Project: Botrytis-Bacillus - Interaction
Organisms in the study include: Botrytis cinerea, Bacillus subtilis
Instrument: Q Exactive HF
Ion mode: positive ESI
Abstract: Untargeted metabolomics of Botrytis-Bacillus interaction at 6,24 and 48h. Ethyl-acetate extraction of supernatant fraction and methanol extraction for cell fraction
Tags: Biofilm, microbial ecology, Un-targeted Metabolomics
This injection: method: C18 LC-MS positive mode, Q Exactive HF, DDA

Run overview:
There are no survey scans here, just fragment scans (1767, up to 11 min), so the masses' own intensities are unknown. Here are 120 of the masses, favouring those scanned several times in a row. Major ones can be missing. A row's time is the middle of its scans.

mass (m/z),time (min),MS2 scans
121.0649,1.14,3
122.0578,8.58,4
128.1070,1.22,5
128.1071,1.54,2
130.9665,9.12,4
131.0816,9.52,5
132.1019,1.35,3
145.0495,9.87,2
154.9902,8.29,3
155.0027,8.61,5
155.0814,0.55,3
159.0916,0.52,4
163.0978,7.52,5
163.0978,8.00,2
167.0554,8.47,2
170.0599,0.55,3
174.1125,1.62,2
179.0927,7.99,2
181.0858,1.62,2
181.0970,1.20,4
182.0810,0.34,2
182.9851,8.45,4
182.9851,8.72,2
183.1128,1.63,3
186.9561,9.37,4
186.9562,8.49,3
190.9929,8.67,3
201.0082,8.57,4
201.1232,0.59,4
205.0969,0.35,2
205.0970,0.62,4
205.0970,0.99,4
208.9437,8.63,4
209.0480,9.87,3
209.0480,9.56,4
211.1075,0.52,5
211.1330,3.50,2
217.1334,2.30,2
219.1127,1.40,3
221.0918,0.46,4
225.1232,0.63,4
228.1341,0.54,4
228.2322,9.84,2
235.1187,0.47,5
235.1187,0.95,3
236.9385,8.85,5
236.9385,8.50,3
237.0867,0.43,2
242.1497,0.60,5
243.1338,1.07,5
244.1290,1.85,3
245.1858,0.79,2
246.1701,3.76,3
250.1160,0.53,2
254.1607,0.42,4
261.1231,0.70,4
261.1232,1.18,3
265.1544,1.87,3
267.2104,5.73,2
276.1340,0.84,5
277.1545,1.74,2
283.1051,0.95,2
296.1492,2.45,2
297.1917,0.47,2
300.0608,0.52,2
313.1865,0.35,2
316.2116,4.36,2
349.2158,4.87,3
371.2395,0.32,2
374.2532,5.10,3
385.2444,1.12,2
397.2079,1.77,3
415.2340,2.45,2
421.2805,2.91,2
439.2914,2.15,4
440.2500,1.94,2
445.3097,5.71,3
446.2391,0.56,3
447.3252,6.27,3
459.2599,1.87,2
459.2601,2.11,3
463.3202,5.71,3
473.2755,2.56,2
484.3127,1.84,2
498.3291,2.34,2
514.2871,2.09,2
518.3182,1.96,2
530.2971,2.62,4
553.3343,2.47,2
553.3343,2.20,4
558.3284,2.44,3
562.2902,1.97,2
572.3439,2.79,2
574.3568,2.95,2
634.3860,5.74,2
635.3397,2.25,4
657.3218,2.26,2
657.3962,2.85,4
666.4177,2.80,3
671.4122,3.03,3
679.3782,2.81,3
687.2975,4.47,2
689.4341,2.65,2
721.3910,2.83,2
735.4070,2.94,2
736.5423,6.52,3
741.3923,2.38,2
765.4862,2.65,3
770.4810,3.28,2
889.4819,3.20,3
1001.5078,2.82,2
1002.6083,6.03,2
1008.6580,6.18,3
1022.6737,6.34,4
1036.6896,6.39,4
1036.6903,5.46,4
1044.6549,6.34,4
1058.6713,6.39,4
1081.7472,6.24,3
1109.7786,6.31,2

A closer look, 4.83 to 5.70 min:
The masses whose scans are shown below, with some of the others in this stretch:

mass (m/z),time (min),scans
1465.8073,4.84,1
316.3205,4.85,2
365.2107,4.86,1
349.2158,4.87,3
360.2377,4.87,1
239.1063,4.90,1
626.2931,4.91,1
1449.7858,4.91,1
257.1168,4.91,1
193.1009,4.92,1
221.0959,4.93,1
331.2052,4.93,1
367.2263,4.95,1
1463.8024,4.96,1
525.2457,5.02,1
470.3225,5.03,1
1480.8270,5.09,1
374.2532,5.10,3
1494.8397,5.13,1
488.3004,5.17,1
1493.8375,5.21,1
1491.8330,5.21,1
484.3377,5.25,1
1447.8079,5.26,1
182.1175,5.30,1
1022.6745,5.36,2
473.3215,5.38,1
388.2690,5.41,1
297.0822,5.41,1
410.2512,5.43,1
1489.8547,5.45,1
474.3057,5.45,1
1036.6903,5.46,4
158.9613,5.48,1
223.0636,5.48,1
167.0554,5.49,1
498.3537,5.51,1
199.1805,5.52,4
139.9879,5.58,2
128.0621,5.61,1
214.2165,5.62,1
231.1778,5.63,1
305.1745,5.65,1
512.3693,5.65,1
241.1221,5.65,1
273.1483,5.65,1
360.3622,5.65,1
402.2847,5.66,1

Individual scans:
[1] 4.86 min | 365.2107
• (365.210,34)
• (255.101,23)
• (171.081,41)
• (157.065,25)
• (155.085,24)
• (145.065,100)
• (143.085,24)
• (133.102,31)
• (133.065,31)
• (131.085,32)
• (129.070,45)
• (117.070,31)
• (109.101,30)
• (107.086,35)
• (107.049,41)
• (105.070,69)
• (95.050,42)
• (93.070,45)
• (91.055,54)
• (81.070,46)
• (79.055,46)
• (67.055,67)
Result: Composition C24H29O3+; not identified further. Estimated probability 0.91.
Fragment ions: 67.055: C5H7+; 79.055: C6H7+; 81.070: C6H9+; 91.055: C7H7+; 93.070: C7H9+; 95.050: C6H7O+; 105.070: C8H9+; 107.049: C7H7O+; 107.086: C8H11+; 109.101: C8H13+; 117.070: C9H9+; 129.070: C10H9+; 131.085: C10H11+; 133.065: C9H9O+; 133.102: C10H13+; 143.085: C11H11+; 145.065: C10H9O+; 155.085: C12H11+; 157.065: C11H9O+; 171.081: C12H11O+; 255.101: C16H15O3+; 365.210: precursor

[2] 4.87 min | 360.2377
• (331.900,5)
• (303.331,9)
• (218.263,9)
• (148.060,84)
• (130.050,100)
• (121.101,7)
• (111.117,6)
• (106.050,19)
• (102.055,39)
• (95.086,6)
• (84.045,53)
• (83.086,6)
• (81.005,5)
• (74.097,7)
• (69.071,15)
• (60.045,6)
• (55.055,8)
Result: Likely formula C18H33NO6 ([M+H]+, ion C18H34NO6+). Estimated probability 0.96. Likely class: Carboxylic acids and derivatives.
Fragment ions: 55.055: C4H7+; 60.045: C2H6NO+; 69.071: C5H9+; 74.097: C4H12N+; 83.086: C6H11+; 84.045: C4H6NO+; 95.086: C7H11+; 102.055: C4H8NO2+; 106.050: C3H8NO3+; 111.117: C8H15+; 121.101: C9H13+; 130.050: C5H8NO3+; 148.060: C5H10NO4+
Ranked candidates for C18H33NO6 [M+H]+: 3-hydroxytridecanoyl glutamic acid, CCCCCCCCCCC(O)CC(=O)NC(CCC(=O)O)C(=O)O (in silico) 0.12; not listed 0.88

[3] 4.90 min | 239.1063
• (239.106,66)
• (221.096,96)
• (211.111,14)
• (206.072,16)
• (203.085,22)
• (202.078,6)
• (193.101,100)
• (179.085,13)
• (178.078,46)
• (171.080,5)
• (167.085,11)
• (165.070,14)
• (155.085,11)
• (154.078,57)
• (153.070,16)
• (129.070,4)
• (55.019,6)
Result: Composition C16H15O2+; not identified further. Estimated probability 0.99.
Fragment ions: 55.019: C3H3O+; 129.070: C10H9+; 153.070: C12H9+ loss of C4H6O2; 154.078: C12H10+•; 155.085: C12H11+ loss of C4H4O2; 165.070: C13H9+ loss of C3H6O2; 167.085: C13H11+ loss of C3H4O2; 171.080: C12H11O+ loss of C4H4O; 178.078: C14H10+•; 179.085: C14H11+ loss of C2H4O2; 193.101: C15H13+ loss of CH2O2; 203.085: C16H11+ loss of 2 H2O; 206.072: C15H10O+•; 211.111: C15H15O+ loss of CO; 221.096: C16H13O+ loss of H2O; 239.106: precursor

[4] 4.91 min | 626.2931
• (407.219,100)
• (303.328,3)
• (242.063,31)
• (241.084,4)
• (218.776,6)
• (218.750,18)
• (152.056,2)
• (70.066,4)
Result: Tentative formulas, best first: C32H45NNaO10+ 0.32. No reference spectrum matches.

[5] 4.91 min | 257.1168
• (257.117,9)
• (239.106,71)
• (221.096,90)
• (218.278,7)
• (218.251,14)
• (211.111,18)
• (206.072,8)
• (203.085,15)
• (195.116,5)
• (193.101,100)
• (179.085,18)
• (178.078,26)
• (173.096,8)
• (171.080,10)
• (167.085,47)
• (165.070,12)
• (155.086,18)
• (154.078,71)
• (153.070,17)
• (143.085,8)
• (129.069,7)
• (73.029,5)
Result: Composition C16H17O3+; not identified further. Estimated probability 0.99.
Fragment ions: 73.029: C3H5O2+; 129.069: C10H9+; 143.085: C11H11+; 153.070: C12H9+; 154.078: C12H10+•; 155.086: C12H11+; 165.070: C13H9+ loss of C3H8O3; 167.085: C13H11+ loss of C3H6O3; 171.080: C12H11O+ loss of C4H6O2; 173.096: C12H13O+ loss of C4H4O2; 178.078: C14H10+•; 179.085: C14H11+ loss of C2H6O3; 193.101: C15H13+ loss of CH2O2 + H2O; 203.085: C16H11+ loss of 3 H2O; 211.111: C15H15O+ loss of CH2O2; 221.096: C16H13O+ loss of 2 H2O; 239.106: C16H15O2+ loss of H2O; 257.117: precursor

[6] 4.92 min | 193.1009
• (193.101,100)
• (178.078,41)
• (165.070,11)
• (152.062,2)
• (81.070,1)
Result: Composition C15H13+; not identified further. Estimated probability 0.99.
Fragment ions: 165.070: C13H9+ loss of C2H4; 178.078: C14H10+•; 193.101: precursor

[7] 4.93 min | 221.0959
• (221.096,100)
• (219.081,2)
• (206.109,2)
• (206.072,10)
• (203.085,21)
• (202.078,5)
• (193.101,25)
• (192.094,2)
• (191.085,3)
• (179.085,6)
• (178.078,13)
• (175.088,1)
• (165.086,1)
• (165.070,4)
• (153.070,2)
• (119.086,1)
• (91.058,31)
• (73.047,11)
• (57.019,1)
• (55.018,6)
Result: Composition C16H13O+; not identified further. Estimated probability 1.00.
Fragment ions: 55.018: C3H3O+; 153.070: C12H9+ loss of C4H4O; 165.070: C13H9+ loss of C3H4O; 178.078: C14H10+•; 179.085: C14H11+ loss of C2H2O; 191.085: C15H11+ loss of CH2O; 193.101: C15H13+ loss of CO; 202.078: C16H10+•; 203.085: C16H11+ loss of H2O; 206.072: C15H10O+•; 221.096: precursor

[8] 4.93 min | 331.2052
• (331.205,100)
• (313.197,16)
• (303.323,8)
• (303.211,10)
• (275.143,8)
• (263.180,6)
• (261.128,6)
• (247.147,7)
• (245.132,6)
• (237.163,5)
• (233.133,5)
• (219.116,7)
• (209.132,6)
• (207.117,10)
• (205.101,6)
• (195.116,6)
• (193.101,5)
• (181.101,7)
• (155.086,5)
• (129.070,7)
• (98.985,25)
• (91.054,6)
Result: Best ion formula, uncertain: C24H27O+. A better scan would help confirm this. Estimated probability 0.73.
Fragment ions: 91.054: C7H7+; 129.070: C10H9+; 155.086: C12H11+; 181.101: C14H13+; 193.101: C15H13+; 205.101: C16H13+; 207.117: C16H15+; 209.132: C16H17+; 219.116: C17H15+; 233.133: C18H17+ loss of C6H10O; 237.163: C18H21+ loss of C6H6O; 245.132: C19H17+ loss of C5H10O; 247.147: C19H19+ loss of C5H8O; 261.128: C19H17O+ loss of C5H10; 263.180: C20H23+ loss of C4H4O; 275.143: C20H19O+ loss of C4H8; 303.211: C23H27+ loss of CO; 331.205: precursor

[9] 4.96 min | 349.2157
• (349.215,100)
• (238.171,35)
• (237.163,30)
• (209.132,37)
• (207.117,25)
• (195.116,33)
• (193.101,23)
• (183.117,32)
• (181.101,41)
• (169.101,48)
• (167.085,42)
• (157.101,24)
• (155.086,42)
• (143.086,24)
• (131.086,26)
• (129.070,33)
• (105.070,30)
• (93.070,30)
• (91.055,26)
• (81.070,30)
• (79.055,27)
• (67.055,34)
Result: Composition C24H29O2+; not identified further. Estimated probability 0.99.
Fragment ions: 67.055: C5H7+; 79.055: C6H7+; 81.070: C6H9+; 91.055: C7H7+; 93.070: C7H9+; 105.070: C8H9+; 129.070: C10H9+; 131.086: C10H11+; 143.086: C11H11+; 155.086: C12H11+; 157.101: C12H13+; 167.085: C13H11+; 169.101: C13H13+; 181.101: C14H13+; 183.117: C14H15+; 193.101: C15H13+; 195.116: C15H15+; 207.117: C16H15+; 209.132: C16H17+; 237.163: C18H21+; 238.171: C18H22+•; 349.215: precursor

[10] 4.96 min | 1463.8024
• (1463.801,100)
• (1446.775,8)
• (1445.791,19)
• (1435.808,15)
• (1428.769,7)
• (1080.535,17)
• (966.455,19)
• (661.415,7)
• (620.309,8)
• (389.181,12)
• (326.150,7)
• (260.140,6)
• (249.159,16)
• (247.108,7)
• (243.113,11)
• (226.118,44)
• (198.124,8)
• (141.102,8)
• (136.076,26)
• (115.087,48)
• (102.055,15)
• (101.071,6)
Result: Level 3: C72H110N12O20 | [M+H]+ | Plipistatin or isomer | CCCCCCCCCCCCCC(O)CC(=O)NC(CCC(=O)O)C(=O)NC(CCCN)C(=O)NC1Cc2ccc(cc2)OC(=O)C(C(C)CC)NC(=O)C(Cc2ccc(O)cc2)NC(=O)C(CCC(N)=O)NC(=O)C2CCCN2C(=O)C(C)NC(=O)C(CCC(=O)O)NC(=O)C(C(C)O)NC1=O The spectrum does not place double bonds or branches. Class: Organic acids and derivatives / Peptidomimetics.
Fragment ions: 101.071: C4H9N2O+; 102.055: C4H8NO2+; 115.087: C5H11N2O+; 136.076: C8H10NO+; 141.102: C7H13N2O+; 198.124: C9H16N3O2+; 226.118: C10H16N3O3+; 243.113: C14H15N2O2+; 247.108: C13H15N2O3+; 249.159: C14H21N2O2+; 260.140: C14H18N3O2+; 326.150: C18H20N3O3+; 1463.801: precursor

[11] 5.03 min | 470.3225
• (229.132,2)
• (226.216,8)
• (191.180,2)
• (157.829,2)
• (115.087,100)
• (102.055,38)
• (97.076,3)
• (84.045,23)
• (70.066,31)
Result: Composition C24H44N3O6+; not identified further. Estimated probability 0.94.
Fragment ions: 70.066: C4H8N+; 84.045: C4H6NO+; 102.055: C4H8NO2+; 115.087: C5H11N2O+; 226.216: C14H28NO+

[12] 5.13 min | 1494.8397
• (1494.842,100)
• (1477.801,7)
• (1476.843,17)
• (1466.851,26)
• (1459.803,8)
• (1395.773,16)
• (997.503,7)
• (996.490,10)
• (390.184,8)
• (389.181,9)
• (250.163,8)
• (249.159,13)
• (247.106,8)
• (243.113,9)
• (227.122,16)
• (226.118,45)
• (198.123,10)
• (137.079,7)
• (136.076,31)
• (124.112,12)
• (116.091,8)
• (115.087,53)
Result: Composition C73H116N13O20+; not identified further. This ion alone may not settle the call. Estimated probability 0.93.
Fragment ions: 115.087: C5H11N2O+; 124.112: C8H14N+; 136.076: C8H10NO+; 198.123: C9H16N3O2+; 226.118: C10H16N3O3+; 243.113: C14H15N2O2+; 247.106: C9H11N8O+; 249.159: C14H21N2O2+; 250.163: C7H20N7O3+; 1395.773: C72H105N11O17+•; 1466.851: C72H116N13O19+ loss of CO; 1494.842: precursor

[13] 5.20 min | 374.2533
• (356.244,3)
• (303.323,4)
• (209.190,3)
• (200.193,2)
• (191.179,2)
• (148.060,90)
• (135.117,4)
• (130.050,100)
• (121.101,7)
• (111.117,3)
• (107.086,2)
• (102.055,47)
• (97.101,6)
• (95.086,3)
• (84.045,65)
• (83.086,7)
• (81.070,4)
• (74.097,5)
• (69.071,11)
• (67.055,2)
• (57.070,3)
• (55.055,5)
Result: Likely formula C19H35NO6 ([M+H]+, ion C19H36NO6+). Estimated probability 0.99. Likely class: Carboxylic acids and derivatives.
Fragment ions: 55.055: C4H7+; 69.071: C5H9+; 74.097: C4H12N+; 83.086: C6H11+; 84.045: C4H6NO+; 97.101: C7H13+; 102.055: C4H8NO2+; 121.101: C9H13+; 130.050: C5H8NO3+; 148.060: C5H10NO4+
Ranked candidates for C19H35NO6 [M+H]+: 3-hydroxytetradecanoyl glutamic acid, CCCCCCCCCCCC(O)CC(=O)NC(CCC(=O)O)C(=O)O (in silico) 0.12; not listed 0.88

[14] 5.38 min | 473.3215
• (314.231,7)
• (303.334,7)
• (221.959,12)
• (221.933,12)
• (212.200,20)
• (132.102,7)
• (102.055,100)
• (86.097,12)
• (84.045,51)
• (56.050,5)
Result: Likely formula C24H44N2O7 ([M+H]+, ion C24H45N2O7+). Estimated probability 0.96. Likely class: Carboxylic acids and derivatives.
Fragment ions: 56.050: C3H6N+; 84.045: C4H6NO+; 86.097: C5H12N+; 102.055: C4H8NO2+; 132.102: C6H14NO2+; 212.200: C13H26NO+
Ranked candidates for C24H44N2O7 [M+H]+: CCCCCCCCCCC(O)CC(=O)NC(CCC(=O)O)C(=O)NC(CC(C)C)C(=O)O (in silico) 0.06; CCCCCCCCCCC(O)CC(=O)NC(CCC(=O)O)C(=O)NC(C(=O)O)C(C)CC (in silico) 0.04; not listed 0.90

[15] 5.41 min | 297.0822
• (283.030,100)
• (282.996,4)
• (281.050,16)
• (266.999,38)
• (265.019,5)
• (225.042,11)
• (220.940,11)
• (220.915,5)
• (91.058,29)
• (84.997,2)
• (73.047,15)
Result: Probably not a sample metabolite as such: iron adduct ion, FeC10H25O4S+. Estimated probability 0.68.

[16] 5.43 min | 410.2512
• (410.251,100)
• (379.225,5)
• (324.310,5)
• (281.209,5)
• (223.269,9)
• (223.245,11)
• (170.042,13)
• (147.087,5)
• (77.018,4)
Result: Composition C20H37NNaO6+; not identified further. A better scan would help confirm this.

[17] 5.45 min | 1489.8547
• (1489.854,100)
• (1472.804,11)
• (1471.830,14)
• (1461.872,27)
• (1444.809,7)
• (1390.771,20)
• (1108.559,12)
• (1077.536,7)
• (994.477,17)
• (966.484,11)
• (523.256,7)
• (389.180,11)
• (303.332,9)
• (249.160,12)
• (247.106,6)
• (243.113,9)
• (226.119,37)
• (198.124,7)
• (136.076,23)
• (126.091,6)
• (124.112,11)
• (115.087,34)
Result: [M+H]+ of C75H116N12O19; a weak lead is SNA-60-367-23, CCC(C)C1NC(=O)C(Cc2ccc(O)cc2)NC(=O)C(CCC(N)=O)NC(=O)C2CCCN2C(=O)C(C(C)C)NC(=O)C(CCC(=O)O)NC(=O)C(C(C)O)NC(=O)C(NC(=O)C(CCCN)NC(=O)C(CCC(=O)O)NC(=O)CCCCCCCCCCCCCC(C)C)Cc2ccc(cc2)OC1=O or something close to it. Estimated probability 0.51. Likely class: Peptidomimetics.
Fragment ions: 115.087: C5H11N2O+; 124.112: C8H14N+; 126.091: C7H12NO+; 136.076: C8H10NO+; 198.124: C9H16N3O2+; 226.119: C10H16N3O3+; 243.113: C14H15N2O2+; 249.160: C14H21N2O2+; 1390.771: C73H104N11O16+; 1444.809: C74H112N10O19+•; 1489.854: precursor
Ranked candidates for C75H116N12O19 [M+H]+: SNA-60-367-23, CCC(C)C1NC(=O)C(Cc2ccc(O)cc2)NC(=O)C(CCC(N)=O)NC(=O)C2CCCN2C(=O)C(C(C)C)NC(=O)C(CCC(=O)O)NC(=O)C(C(C)O)NC(=O)C(NC(=O)C(CCCN)NC(=O)C(CCC(=O)O)NC(=O)CCCCCCCCCCCCCC(C)C)Cc2ccc(cc2)OC1=O 0.23; SNA-60-367-21, CCC(C)CCCCCCCCCCCCC(=O)NC(CCC(=O)O)C(=O)NC(CCCN)C(=O)NC1Cc2ccc(cc2)OC(=O)C(C(C)CC)NC(=O)C(Cc2ccc(O)cc2)NC(=O)C(CCC(N)=O)NC(=O)C2CCCN2C(=O)C(C(C)C)NC(=O)C(CCC(=O)O)NC(=O)C(C(C)O)NC1=O 0.15; not listed 0.62

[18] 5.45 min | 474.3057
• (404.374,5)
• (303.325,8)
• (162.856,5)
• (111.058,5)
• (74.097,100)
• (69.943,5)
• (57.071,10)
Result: Best ion formula, uncertain: C24H44NO8+. This ion alone may not settle the call. Estimated probability 0.63.
Fragment ions: 57.071: C4H9+; 74.097: C4H12N+

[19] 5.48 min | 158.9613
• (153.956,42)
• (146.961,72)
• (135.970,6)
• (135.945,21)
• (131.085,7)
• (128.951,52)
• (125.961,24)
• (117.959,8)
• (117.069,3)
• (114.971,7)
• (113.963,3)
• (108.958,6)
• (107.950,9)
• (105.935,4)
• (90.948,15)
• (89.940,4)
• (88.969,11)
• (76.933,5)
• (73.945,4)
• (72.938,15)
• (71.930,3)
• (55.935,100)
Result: Reads as salt cluster ion. Estimated probability 0.80.

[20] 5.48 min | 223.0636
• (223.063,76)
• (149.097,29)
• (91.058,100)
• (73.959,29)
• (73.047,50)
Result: Reads as metal adduct ion. A better scan would help confirm this. Estimated probability 0.82.

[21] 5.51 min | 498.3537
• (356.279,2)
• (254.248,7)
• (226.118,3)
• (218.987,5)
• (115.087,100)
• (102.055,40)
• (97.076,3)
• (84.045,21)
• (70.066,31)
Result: Best ion formula, uncertain: C26H48N3O6+. Estimated probability 0.82.
Fragment ions: 70.066: C4H8N+; 84.045: C4H6NO+; 102.055: C4H8NO2+; 115.087: C5H11N2O+; 254.248: C16H32NO+

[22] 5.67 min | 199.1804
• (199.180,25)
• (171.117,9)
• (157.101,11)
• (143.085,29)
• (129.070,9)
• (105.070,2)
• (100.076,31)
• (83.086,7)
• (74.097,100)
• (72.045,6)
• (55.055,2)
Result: [M+H]+ of C11H22N2O; a weak lead is 3-cyclohexyl-1,1-diethylurea, CCN(CC)C(=O)NC1CCCCC1 or something close to it. Estimated probability 0.50. Likely class: Organic carbonic acids and derivatives.
Fragment ions: 72.045: C3H6NO+; 74.097: C4H12N+; 83.086: C6H11+; 100.076: C5H10NO+ loss of C6H13N; 199.180: precursor
Ranked candidates for C11H22N2O [M+H]+: 3-cyclohexyl-1,1-diethylurea, CCN(CC)C(=O)NC1CCCCC1 0.37; not listed 0.63

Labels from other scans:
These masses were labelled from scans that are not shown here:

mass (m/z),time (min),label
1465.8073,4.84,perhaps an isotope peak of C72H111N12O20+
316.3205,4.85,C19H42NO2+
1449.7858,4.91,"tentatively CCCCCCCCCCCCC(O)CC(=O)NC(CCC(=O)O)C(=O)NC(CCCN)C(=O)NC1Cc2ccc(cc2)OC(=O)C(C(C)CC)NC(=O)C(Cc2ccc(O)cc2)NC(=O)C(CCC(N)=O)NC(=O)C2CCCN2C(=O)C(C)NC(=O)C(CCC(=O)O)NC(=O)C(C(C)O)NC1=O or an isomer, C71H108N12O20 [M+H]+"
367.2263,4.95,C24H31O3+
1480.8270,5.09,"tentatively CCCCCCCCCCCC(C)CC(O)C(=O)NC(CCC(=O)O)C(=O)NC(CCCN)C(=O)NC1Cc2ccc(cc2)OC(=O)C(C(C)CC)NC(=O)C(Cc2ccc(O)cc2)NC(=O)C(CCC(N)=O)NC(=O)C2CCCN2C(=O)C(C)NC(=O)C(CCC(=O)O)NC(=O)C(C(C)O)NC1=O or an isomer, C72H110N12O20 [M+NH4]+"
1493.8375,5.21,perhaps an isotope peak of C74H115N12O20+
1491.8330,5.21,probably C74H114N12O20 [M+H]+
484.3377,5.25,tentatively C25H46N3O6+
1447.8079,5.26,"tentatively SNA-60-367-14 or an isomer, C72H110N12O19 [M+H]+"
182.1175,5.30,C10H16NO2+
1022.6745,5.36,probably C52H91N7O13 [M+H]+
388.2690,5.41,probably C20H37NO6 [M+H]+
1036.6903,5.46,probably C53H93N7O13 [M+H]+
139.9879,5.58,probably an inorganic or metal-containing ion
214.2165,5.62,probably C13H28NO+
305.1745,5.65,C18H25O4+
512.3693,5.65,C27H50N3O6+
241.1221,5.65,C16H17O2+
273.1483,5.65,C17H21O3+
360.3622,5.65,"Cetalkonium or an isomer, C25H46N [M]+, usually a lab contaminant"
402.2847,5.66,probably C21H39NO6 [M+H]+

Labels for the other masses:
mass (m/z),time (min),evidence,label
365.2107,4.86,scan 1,C24H29O3+
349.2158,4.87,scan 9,C24H29O2+
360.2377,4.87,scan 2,probably C18H33NO6 [M+H]+
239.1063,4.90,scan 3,C16H15O2+
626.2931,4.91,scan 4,unknown
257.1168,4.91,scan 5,C16H17O3+
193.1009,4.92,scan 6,C15H13+
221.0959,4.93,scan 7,C16H13O+
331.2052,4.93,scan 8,tentatively C24H27O+
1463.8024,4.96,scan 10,"tentatively Plipistatin or an isomer, C72H110N12O20 [M+H]+"
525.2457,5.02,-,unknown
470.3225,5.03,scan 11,C24H44N3O6+
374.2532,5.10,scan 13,probably C19H35NO6 [M+H]+
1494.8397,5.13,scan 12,probably C73H116N13O20+
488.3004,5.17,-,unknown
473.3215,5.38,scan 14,probably C24H44N2O7 [M+H]+
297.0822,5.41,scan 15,probably an iron adduct ion
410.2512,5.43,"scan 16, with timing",probably [M+Na]+ of the molecule that gives 388.2690 (C20H37NO6)
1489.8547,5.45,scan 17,"tentatively SNA-60-367-23 or an isomer, C75H116N12O19 [M+H]+"
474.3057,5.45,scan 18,tentatively C24H44NO8+
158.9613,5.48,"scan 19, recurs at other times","probably a salt cluster ion (perhaps background, or a peak's tail)"
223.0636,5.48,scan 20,probably a metal adduct ion
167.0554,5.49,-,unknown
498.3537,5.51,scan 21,tentatively C26H48N3O6+
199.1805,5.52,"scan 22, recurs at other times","tentatively 3-cyclohexyl-1,1-diethylurea or an isomer, C11H22N2O [M+H]+ (perhaps background, or a peak's tail)"
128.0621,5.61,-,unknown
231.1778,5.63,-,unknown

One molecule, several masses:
- At 5.41 min, 2 masses probably come from one molecule, C20H37NO6: 388.2690 [M+H]+ and 410.2512 [M+Na]+.